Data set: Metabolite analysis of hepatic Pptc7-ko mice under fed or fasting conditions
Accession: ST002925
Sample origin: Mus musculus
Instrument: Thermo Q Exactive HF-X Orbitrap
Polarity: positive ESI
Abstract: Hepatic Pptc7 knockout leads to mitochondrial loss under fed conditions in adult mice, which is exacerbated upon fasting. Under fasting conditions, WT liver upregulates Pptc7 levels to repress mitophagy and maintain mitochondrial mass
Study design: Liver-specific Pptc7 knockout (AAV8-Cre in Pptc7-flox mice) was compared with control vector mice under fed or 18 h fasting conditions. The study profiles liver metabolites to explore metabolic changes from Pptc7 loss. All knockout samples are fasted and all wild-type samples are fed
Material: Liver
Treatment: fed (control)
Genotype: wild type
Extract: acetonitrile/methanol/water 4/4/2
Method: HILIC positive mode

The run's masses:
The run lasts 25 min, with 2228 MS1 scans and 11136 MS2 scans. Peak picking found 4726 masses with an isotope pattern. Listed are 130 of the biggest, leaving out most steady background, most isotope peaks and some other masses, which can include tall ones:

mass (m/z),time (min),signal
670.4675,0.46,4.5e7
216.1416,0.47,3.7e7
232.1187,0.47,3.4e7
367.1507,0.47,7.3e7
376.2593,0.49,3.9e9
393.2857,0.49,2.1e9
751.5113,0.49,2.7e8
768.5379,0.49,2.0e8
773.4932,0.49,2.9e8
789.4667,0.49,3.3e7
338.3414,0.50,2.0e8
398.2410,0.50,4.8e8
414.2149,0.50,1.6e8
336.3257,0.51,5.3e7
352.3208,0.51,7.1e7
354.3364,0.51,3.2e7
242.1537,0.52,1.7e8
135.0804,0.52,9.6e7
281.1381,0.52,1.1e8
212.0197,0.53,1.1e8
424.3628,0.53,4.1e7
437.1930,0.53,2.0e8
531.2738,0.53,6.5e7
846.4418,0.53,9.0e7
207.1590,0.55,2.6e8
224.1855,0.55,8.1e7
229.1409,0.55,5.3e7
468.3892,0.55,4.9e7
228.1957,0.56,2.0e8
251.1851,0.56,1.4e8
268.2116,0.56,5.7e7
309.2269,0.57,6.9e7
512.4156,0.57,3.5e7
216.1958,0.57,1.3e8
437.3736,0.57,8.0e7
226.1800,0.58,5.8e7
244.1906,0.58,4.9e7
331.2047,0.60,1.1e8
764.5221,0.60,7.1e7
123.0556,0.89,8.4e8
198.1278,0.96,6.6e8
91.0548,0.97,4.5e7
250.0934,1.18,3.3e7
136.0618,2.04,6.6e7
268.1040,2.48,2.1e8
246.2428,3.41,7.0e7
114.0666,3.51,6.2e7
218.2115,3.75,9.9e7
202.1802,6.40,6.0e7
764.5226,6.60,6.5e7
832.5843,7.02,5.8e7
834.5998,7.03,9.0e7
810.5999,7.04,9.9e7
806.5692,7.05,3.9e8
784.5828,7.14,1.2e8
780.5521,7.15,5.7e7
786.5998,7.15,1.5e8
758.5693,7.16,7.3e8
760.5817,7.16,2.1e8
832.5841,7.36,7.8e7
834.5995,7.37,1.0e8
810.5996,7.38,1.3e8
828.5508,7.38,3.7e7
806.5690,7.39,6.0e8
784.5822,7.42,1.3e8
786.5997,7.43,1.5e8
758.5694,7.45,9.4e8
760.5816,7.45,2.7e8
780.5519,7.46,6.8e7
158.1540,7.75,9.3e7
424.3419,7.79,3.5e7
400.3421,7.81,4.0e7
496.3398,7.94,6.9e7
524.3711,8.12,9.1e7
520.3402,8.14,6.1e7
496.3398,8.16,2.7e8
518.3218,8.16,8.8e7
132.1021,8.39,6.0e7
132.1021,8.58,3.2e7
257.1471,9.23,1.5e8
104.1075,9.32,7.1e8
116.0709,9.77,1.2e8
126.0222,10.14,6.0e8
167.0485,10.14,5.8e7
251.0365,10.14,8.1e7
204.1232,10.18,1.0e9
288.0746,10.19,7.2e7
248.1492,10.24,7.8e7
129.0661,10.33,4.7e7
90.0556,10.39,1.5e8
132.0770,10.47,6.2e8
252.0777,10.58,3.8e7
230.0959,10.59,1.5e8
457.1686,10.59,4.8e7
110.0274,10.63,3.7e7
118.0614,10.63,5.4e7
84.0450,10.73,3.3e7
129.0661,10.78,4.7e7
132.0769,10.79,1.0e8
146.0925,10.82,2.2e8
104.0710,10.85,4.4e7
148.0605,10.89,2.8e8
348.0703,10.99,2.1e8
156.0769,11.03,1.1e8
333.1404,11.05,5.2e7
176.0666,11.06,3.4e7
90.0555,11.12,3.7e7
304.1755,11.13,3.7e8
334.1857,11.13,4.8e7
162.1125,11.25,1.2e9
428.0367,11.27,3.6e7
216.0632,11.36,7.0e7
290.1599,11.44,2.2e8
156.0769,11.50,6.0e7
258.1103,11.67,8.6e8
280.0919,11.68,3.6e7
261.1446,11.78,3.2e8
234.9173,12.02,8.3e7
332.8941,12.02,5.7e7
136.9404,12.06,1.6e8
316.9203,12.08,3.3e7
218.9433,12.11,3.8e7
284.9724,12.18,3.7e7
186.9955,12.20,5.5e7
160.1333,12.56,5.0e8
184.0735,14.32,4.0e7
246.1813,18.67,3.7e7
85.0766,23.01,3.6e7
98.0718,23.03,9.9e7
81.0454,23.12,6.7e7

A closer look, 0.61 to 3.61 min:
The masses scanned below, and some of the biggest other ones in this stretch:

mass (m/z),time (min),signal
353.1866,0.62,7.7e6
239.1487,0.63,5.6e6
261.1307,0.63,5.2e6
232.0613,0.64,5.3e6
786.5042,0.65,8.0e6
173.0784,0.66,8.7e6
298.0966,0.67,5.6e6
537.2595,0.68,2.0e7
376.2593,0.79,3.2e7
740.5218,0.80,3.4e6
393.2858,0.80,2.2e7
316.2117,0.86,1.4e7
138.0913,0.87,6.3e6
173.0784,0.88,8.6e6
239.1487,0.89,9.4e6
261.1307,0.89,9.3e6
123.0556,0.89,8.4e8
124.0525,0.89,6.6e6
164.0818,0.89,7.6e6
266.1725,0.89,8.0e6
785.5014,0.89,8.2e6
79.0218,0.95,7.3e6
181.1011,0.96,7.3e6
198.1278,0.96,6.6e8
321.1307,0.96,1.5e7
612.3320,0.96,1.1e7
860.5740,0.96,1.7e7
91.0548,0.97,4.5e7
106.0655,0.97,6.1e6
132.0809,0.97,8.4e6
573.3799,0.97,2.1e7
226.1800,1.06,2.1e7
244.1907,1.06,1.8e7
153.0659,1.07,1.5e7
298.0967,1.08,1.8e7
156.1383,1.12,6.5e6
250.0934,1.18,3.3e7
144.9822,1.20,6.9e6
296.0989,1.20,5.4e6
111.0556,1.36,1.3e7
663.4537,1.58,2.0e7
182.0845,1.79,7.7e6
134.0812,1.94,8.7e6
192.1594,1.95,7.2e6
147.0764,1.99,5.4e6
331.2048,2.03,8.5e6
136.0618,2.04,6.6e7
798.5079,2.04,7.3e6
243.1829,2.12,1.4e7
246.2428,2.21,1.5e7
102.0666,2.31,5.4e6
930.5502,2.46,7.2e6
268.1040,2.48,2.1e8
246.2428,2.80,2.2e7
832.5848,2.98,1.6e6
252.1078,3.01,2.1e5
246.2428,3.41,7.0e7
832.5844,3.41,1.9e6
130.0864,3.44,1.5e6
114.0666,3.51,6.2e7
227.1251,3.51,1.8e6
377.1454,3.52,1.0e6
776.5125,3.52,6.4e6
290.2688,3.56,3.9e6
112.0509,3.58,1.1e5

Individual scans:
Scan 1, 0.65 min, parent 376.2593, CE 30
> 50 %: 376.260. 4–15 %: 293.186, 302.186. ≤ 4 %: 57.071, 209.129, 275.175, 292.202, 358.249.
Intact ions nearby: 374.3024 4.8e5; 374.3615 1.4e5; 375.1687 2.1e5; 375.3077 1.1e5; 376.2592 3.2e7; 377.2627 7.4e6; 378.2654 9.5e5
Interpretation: Composition C21H34N3O3+; not identified further.

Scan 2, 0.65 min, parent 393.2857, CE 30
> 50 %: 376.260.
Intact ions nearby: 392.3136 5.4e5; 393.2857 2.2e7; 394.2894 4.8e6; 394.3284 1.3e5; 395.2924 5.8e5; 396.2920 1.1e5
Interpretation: Tentative composition C21H37N4O3+.

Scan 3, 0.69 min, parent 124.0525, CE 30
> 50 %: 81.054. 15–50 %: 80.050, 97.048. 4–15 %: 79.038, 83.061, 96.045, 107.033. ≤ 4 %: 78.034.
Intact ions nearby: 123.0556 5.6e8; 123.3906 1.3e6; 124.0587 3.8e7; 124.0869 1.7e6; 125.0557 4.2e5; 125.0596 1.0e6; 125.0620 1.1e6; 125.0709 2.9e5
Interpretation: Fragments with one fitting formula: 96.045 C5H6NO+, 80.050 C5H6N+. The spectrum may be mixed.

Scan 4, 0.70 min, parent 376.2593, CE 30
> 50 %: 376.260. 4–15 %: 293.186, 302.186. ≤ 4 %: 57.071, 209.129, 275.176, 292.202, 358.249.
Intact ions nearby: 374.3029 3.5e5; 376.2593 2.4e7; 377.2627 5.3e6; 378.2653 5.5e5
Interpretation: Composition C21H34N3O3+; not identified further.

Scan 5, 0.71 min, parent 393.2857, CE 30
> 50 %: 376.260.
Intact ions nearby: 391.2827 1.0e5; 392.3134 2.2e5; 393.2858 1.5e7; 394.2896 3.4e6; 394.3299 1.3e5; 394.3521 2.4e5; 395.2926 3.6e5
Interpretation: Tentative composition C21H37N4O3+.

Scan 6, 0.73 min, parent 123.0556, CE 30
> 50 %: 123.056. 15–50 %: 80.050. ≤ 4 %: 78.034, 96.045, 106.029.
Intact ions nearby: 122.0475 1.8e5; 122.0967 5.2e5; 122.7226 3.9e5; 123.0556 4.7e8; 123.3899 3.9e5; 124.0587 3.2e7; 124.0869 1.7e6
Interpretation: Likely Nicotinamide, NC(=O)c1cccnc1 or a close isomer (C6H6N2O, [M+H]+). (p = 0.73). Likely class: Pyridines and derivatives.
Fragment ions:
  m/z 123.056 C6H7N2O+ precursor
  m/z 106.029 C6H4NO+
  m/z 96.045 C5H6NO+
  m/z 80.050 C5H6N+
  m/z 78.034 C5H4N+
Chance of each structure for C6H6N2O [M+H]+:
  Nicotinamide, NC(=O)c1cccnc1, p=0.22
  something else, p=0.78

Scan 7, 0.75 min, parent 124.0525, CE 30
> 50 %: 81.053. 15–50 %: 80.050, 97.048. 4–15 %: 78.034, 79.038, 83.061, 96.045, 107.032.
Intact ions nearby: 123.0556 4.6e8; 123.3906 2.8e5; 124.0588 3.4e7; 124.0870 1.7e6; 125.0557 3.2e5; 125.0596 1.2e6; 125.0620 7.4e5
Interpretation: Fragments with one fitting formula: 96.045 C5H6NO+, 80.050 C5H6N+. The spectrum may be mixed.

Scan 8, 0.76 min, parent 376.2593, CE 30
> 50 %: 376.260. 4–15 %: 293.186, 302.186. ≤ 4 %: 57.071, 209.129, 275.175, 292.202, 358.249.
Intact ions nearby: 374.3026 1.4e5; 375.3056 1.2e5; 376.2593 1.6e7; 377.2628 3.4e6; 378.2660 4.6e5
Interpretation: Composition C21H34N3O3+; not identified further.

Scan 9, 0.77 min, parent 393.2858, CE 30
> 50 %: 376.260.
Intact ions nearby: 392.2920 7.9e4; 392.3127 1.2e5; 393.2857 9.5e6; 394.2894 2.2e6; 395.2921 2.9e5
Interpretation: Tentative composition C21H37N4O3+.

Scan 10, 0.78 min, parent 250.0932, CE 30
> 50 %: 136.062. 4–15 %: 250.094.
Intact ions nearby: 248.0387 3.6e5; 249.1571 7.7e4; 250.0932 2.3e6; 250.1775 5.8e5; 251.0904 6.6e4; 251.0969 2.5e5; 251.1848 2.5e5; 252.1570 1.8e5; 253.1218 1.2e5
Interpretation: Composition C10H12N5O3+; not identified further. A better scan would help confirm this. (p = 0.90).
Fragment ions:
  m/z 250.094 C10H12N5O3+ precursor
  m/z 136.062 C5H6N5+

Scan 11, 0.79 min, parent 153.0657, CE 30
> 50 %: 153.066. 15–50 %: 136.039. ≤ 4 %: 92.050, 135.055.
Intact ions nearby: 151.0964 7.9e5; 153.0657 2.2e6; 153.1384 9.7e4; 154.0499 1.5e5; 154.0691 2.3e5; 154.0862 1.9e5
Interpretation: [M+H]+ of C7H8N2O2, probably N1-Methyl-4-pyridone-3-carboxamide, Cn1ccc(=O)c(C(N)=O)c1. (p = 0.79). Likely class: Pyridines and derivatives.
Fragment ions:
  m/z 153.066 C7H9N2O2+ precursor
  m/z 136.039 C7H6NO2+
  m/z 92.050 C6H6N+
Chance of each structure for C7H8N2O2 [M+H]+:
  N1-Methyl-4-pyridone-3-carboxamide, Cn1ccc(=O)c(C(N)=O)c1, p=0.79
  something else, p=0.21

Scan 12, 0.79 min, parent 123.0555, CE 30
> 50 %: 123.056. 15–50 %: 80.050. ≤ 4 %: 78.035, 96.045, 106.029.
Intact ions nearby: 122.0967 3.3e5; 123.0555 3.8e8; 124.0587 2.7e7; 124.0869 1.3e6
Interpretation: Likely Nicotinamide, NC(=O)c1cccnc1 or a close isomer (C6H6N2O, [M+H]+). (p = 0.73). Likely class: Pyridines and derivatives.
Fragment ions:
  m/z 123.056 C6H7N2O+ precursor
  m/z 106.029 C6H4NO+
  m/z 96.045 C5H6NO+
  m/z 80.050 C5H6N+
  m/z 78.035 C5H4N+
Chance of each structure for C6H6N2O [M+H]+:
  Nicotinamide, NC(=O)c1cccnc1, p=0.22
  something else, p=0.78

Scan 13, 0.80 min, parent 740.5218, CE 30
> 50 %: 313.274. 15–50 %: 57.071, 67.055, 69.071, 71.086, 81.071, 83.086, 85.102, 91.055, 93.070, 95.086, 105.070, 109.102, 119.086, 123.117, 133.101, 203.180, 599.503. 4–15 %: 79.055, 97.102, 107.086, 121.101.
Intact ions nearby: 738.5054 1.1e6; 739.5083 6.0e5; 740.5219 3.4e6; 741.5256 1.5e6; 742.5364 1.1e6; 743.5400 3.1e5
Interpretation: Composition C41H75NO8P+; not identified further. (p = 1.00). Likely class: Glycerophospholipids.
Fragment ions:
  m/z 203.180 C15H23+
  m/z 133.101 C10H13+
  m/z 123.117 C9H15+
  m/z 121.101 C9H13+
  m/z 119.086 C9H11+
  m/z 109.102 C8H13+
  m/z 107.086 C8H11+
  m/z 105.070 C8H9+
  m/z 97.102 C7H13+
  m/z 95.086 C7H11+
  m/z 93.070 C7H9+
  m/z 91.055 C7H7+
  m/z 85.102 C6H13+
  m/z 83.086 C6H11+
  m/z 81.071 C6H9+
  m/z 79.055 C6H7+
  m/z 71.086 C5H11+
  m/z 69.071 C5H9+
  m/z 67.055 C5H7+
  m/z 57.071 C4H9+

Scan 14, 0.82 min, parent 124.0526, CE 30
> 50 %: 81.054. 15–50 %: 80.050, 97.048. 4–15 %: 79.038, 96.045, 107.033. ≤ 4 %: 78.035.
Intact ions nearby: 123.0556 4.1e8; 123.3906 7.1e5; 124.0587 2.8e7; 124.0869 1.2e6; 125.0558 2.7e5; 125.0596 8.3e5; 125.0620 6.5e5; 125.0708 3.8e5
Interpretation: Fragments with one fitting formula: 96.045 C5H6NO+, 80.050 C5H6N+. The spectrum may be mixed.

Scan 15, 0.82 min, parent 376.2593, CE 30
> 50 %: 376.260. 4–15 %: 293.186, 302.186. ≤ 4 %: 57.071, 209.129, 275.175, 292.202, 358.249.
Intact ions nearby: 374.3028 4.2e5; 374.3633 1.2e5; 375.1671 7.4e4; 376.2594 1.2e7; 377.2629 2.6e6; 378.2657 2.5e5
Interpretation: Composition C21H34N3O3+; not identified further.

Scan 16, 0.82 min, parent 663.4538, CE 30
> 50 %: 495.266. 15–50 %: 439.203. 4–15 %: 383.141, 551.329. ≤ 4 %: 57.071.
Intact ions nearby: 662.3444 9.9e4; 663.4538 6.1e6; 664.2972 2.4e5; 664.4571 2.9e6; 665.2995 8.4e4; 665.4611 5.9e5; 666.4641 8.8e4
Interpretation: [M+H]+ of C42H63O4P; best candidate, uncertain: Tris(2,4-di-tert-butylphenyl)phosphate, CC(C)(C)c1ccc(OP(=O)(Oc2ccc(C(C)(C)C)cc2C(C)(C)C)Oc2ccc(C(C)(C)C)cc2C(C)(C)C)c(C(C)(C)C)c1.

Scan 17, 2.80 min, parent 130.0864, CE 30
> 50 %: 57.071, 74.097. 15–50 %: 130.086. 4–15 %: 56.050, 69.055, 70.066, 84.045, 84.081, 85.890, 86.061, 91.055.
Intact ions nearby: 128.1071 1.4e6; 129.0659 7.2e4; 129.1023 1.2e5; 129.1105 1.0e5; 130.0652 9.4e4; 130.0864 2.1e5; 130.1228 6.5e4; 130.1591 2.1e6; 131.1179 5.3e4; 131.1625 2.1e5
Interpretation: Ion C6H12NO2+, likely [M+H]+ of C6H11NO2; structure open. (p = 0.93).
Fragment ions:
  m/z 130.086 C6H12NO2+ precursor
  m/z 86.061 C4H8NO+
  m/z 84.081 C5H10N+
  m/z 84.045 C4H6NO+
  m/z 74.097 C4H12N+
  m/z 70.066 C4H8N+
  m/z 57.071 C4H9+
  m/z 56.050 C3H6N+
Chance of each structure for C6H11NO2 [M+H]+:
  Pipecolic acid, O=C(O)C1CCCCN1, p=0.18
  N-(2-methylpropyl)-2-oxoacetamide, CC(C)CNC(=O)C=O, p=0.04
  something else, p=0.78

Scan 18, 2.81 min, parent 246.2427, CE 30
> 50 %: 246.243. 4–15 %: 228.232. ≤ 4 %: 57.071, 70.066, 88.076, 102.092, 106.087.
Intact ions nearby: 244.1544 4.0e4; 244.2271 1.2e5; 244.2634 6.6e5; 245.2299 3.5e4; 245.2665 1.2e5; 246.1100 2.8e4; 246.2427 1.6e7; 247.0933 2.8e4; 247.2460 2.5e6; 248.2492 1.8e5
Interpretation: Composition C14H32NO2+; not identified further. (p = 1.00).
Fragment ions:
  m/z 246.243 C14H32NO2+ precursor
  m/z 228.232 C14H30NO+
  m/z 57.071 C4H9+

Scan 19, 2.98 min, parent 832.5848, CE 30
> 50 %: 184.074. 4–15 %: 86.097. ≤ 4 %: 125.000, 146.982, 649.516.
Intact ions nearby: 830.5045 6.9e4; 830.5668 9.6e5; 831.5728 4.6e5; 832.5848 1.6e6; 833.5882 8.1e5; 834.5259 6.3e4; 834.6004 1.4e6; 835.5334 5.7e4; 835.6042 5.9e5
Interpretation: Ion C48H83NO8P+, likely [M+H]+ of C48H82NO8P; structure open. (p = 0.99). Likely class: Glycerophospholipids.
Fragment ions:
  m/z 184.074 C5H15NO4P+
  m/z 86.097 C5H12N+

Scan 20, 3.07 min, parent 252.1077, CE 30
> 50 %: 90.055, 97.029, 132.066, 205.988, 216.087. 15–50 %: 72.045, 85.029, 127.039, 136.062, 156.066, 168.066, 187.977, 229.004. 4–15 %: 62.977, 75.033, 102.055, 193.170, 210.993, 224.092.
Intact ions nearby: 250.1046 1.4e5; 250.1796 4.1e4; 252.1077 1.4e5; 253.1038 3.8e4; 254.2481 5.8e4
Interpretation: Ion C9H18NO7+, likely [M+H]+ of C9H17NO7; structure open. (p = 0.97).
Fragment ions:
  m/z 216.087 C9H14NO5+
  m/z 168.066 C8H10NO3+
  m/z 156.066 C7H10NO3+
  m/z 136.062 C4H10NO4+
  m/z 132.066 C5H10NO3+
  m/z 127.039 C6H7O3+
  m/z 102.055 C4H8NO2+
  m/z 97.029 C5H5O2+
  m/z 90.055 C3H8NO2+
  m/z 85.029 C4H5O2+
  m/z 72.045 C3H6NO+

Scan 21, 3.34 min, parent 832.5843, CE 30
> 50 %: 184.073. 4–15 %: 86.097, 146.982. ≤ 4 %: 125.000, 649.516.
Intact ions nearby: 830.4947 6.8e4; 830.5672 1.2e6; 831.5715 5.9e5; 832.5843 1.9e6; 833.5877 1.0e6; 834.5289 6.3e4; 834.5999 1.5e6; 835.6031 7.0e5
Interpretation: Ion C48H83NO8P+, likely [M+H]+ of C48H82NO8P; structure open. (p = 0.99). Likely class: Glycerophospholipids.
Fragment ions:
  m/z 184.073 C5H15NO4P+
  m/z 86.097 C5H12N+

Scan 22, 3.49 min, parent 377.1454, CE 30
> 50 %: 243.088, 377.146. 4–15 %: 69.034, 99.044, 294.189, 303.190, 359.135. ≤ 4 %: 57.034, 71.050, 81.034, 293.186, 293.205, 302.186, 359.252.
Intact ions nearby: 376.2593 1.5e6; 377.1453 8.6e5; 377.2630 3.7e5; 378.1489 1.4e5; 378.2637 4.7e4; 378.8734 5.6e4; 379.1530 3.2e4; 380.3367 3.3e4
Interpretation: [M+H]+ of Riboflavin (C17H20N4O6); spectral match. Cc1cc2nc3c(=O)[nH]c(=O)nc-3n(CC(O)C(O)C(O)CO)c2cc1C. Compound class: Organoheterocyclic compounds > Pteridines and derivatives.
Fragment ions:
  m/z 377.146 C17H21N4O6+ precursor
  m/z 99.044 C5H7O2+
  m/z 81.034 C5H5O+
  m/z 71.050 C4H7O+
  m/z 69.034 C4H5O+
  m/z 57.034 C3H5O+

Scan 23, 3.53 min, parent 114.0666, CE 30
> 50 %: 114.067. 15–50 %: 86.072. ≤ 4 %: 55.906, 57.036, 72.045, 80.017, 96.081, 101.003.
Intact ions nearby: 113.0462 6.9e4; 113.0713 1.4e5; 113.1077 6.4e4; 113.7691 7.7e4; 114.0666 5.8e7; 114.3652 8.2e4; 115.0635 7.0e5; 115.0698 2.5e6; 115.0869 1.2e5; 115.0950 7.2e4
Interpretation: Composition C4H8N3O+; not identified further. (p = 1.00). Likely class: Carboxylic acids and derivatives. May be an in-source fragment.
Fragment ions:
  m/z 114.067 C4H8N3O+ precursor
  m/z 86.072 C3H8N3+
  m/z 72.045 C3H6NO+

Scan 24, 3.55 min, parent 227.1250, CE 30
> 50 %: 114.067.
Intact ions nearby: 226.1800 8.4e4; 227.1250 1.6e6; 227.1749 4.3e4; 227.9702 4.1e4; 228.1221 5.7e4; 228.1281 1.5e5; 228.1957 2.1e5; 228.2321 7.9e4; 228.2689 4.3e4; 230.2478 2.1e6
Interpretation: Composition C8H15N6O2+; not identified further. (p = 0.96).
Fragment ions:
  m/z 114.067 C4H8N3O+

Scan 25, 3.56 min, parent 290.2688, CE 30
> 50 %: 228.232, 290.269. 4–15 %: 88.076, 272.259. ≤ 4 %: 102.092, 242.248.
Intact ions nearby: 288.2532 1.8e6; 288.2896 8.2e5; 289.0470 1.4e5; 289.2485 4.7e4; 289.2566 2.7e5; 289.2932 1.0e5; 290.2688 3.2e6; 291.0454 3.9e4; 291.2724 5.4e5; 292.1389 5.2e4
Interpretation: Ion C16H36NO3+, likely [M+H]+ of C16H35NO3; structure open. (p = 0.81).
Fragment ions:
  m/z 290.269 C16H36NO3+ precursor
  m/z 272.259 C16H34NO2+
  m/z 228.232 C14H30NO+
  m/z 102.092 C5H12NO+
  m/z 88.076 C4H10NO+
Chance of each structure for C16H35NO3 [M+H]+:
  N,N-bis(2-hydroxyethyl)dodecan-1-amine oxide, CCCCCCCCCCCC[N+]([O-])(CCO)CCO, p=0.23
  2-[decyl-[2-(2-hydroxyethoxy)ethyl]amino]ethanol, CCCCCCCCCCN(CCO)CCOCCO, p=0.21
  1-[bis(2-hydroxyethyl)amino]dodecan-2-ol, CCCCCCCCCCC(O)CN(CCO)CCO, p=0.05
  something else, p=0.51

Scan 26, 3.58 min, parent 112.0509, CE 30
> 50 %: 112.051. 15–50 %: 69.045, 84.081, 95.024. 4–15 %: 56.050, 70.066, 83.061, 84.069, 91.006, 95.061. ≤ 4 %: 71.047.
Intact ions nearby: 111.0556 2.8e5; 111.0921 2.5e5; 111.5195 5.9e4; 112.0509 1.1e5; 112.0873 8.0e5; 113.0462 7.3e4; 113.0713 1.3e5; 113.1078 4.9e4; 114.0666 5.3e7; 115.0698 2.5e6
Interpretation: Ion C4H6N3O+, likely [M+H]+ of C4H5N3O; structure open. (p = 0.96).
Fragment ions:
  m/z 112.051 C4H6N3O+ precursor
  m/z 95.024 C4H3N2O+
  m/z 69.045 C3H5N2+
  m/z 56.050 C3H6N+
Chance of each structure for C4H5N3O [M+H]+:
  Cytosine, N=c1ccnc(O)[nH]1, p=0.23
  Isocytosine, Nc1nc(=O)cc[nH]1, p=0.06
  something else, p=0.71

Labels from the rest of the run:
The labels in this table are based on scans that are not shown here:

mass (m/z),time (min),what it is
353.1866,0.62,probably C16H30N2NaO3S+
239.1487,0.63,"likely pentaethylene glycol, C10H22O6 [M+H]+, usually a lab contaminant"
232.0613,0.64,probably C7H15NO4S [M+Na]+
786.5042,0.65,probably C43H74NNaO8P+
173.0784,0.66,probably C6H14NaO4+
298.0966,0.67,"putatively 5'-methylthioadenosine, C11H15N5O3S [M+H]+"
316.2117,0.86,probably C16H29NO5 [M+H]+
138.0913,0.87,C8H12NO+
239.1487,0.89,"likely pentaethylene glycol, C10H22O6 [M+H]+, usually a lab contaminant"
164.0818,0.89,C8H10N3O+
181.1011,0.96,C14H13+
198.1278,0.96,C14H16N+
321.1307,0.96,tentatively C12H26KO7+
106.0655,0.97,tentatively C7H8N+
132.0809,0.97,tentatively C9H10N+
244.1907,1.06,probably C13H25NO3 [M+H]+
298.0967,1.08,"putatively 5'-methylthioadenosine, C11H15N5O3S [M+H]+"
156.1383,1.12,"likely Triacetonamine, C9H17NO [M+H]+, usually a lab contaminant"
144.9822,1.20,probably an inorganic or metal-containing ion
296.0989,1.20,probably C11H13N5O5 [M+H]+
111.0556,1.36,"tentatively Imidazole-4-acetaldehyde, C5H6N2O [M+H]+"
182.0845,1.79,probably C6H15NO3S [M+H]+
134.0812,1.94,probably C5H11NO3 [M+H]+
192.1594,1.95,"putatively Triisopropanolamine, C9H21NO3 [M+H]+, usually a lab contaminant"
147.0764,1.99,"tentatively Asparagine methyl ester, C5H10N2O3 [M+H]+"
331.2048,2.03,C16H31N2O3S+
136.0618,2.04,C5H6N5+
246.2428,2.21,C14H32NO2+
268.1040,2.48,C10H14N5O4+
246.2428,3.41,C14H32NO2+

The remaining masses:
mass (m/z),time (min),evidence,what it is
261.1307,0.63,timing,"probably [M+Na]+ of the molecule that gives 239.1487 (likely pentaethylene glycol), usually a lab contaminant"
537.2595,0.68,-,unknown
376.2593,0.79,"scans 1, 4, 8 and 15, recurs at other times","probably C21H34N3O3+ (perhaps background, or a peak's tail)"
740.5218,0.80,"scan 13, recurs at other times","C41H75NO8P+ (perhaps background, or a peak's tail)"
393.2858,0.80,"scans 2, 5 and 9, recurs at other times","tentatively C21H37N4O3+ (perhaps background, or a peak's tail)"
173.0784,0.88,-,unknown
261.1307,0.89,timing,"probably [M+Na]+ of the molecule that gives 239.1487 (likely pentaethylene glycol), usually a lab contaminant"
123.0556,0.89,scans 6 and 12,"likely Nicotinamide or an isomer, C6H6N2O [M+H]+"
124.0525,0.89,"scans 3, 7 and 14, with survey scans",probably an isotope peak of 123.0556
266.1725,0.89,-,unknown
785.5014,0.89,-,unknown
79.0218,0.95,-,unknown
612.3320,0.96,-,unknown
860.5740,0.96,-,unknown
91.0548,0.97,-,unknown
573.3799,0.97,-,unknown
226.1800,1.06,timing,probably [M+H-H2O]+ of the molecule that gives 244.1907 (C13H25NO3)
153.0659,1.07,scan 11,"likely N1-Methyl-4-pyridone-3-carboxamide, C7H8N2O2 [M+H]+"
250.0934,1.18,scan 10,probably C10H12N5O3+
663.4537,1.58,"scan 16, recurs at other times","tentatively Tris(2,4-di-tert-butylphenyl)phosphate, C42H63O4P [M+H]+, usually a lab contaminant (perhaps background, or a peak's tail)"
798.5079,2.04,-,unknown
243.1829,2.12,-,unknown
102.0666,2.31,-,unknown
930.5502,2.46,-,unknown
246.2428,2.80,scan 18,C14H32NO2+
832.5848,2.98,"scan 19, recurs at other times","probably C48H82NO8P [M+H]+ (perhaps background, or a peak's tail)"
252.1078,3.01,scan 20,probably C9H17NO7 [M+H]+
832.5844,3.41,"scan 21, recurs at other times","probably C48H82NO8P [M+H]+ (perhaps background, or a peak's tail)"
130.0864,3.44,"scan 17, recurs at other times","probably C6H11NO2 [M+H]+ (perhaps background, or a peak's tail)"
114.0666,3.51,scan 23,C4H8N3O+
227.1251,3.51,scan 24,C8H15N6O2+
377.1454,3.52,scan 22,"putatively Riboflavin, C17H20N4O6 [M+H]+"
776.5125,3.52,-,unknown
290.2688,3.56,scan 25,probably C16H35NO3 [M+H]+
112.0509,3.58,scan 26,probably C4H5N3O [M+H]+

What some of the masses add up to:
- At 0.63 min, 2 masses probably come from one molecule, likely pentaethylene glycol (C10H22O6), usually a lab contaminant: 239.1487 [M+H]+ and 261.1307 [M+Na]+.
- At 0.89 min, 2 masses probably come from one molecule, likely pentaethylene glycol (C10H22O6), usually a lab contaminant: 239.1487 [M+H]+ and 261.1307 [M+Na]+.
- At 1.06 min, 2 masses probably come from one molecule, C13H25NO3: 244.1907 [M+H]+ and 226.1800 [M+H-H2O]+.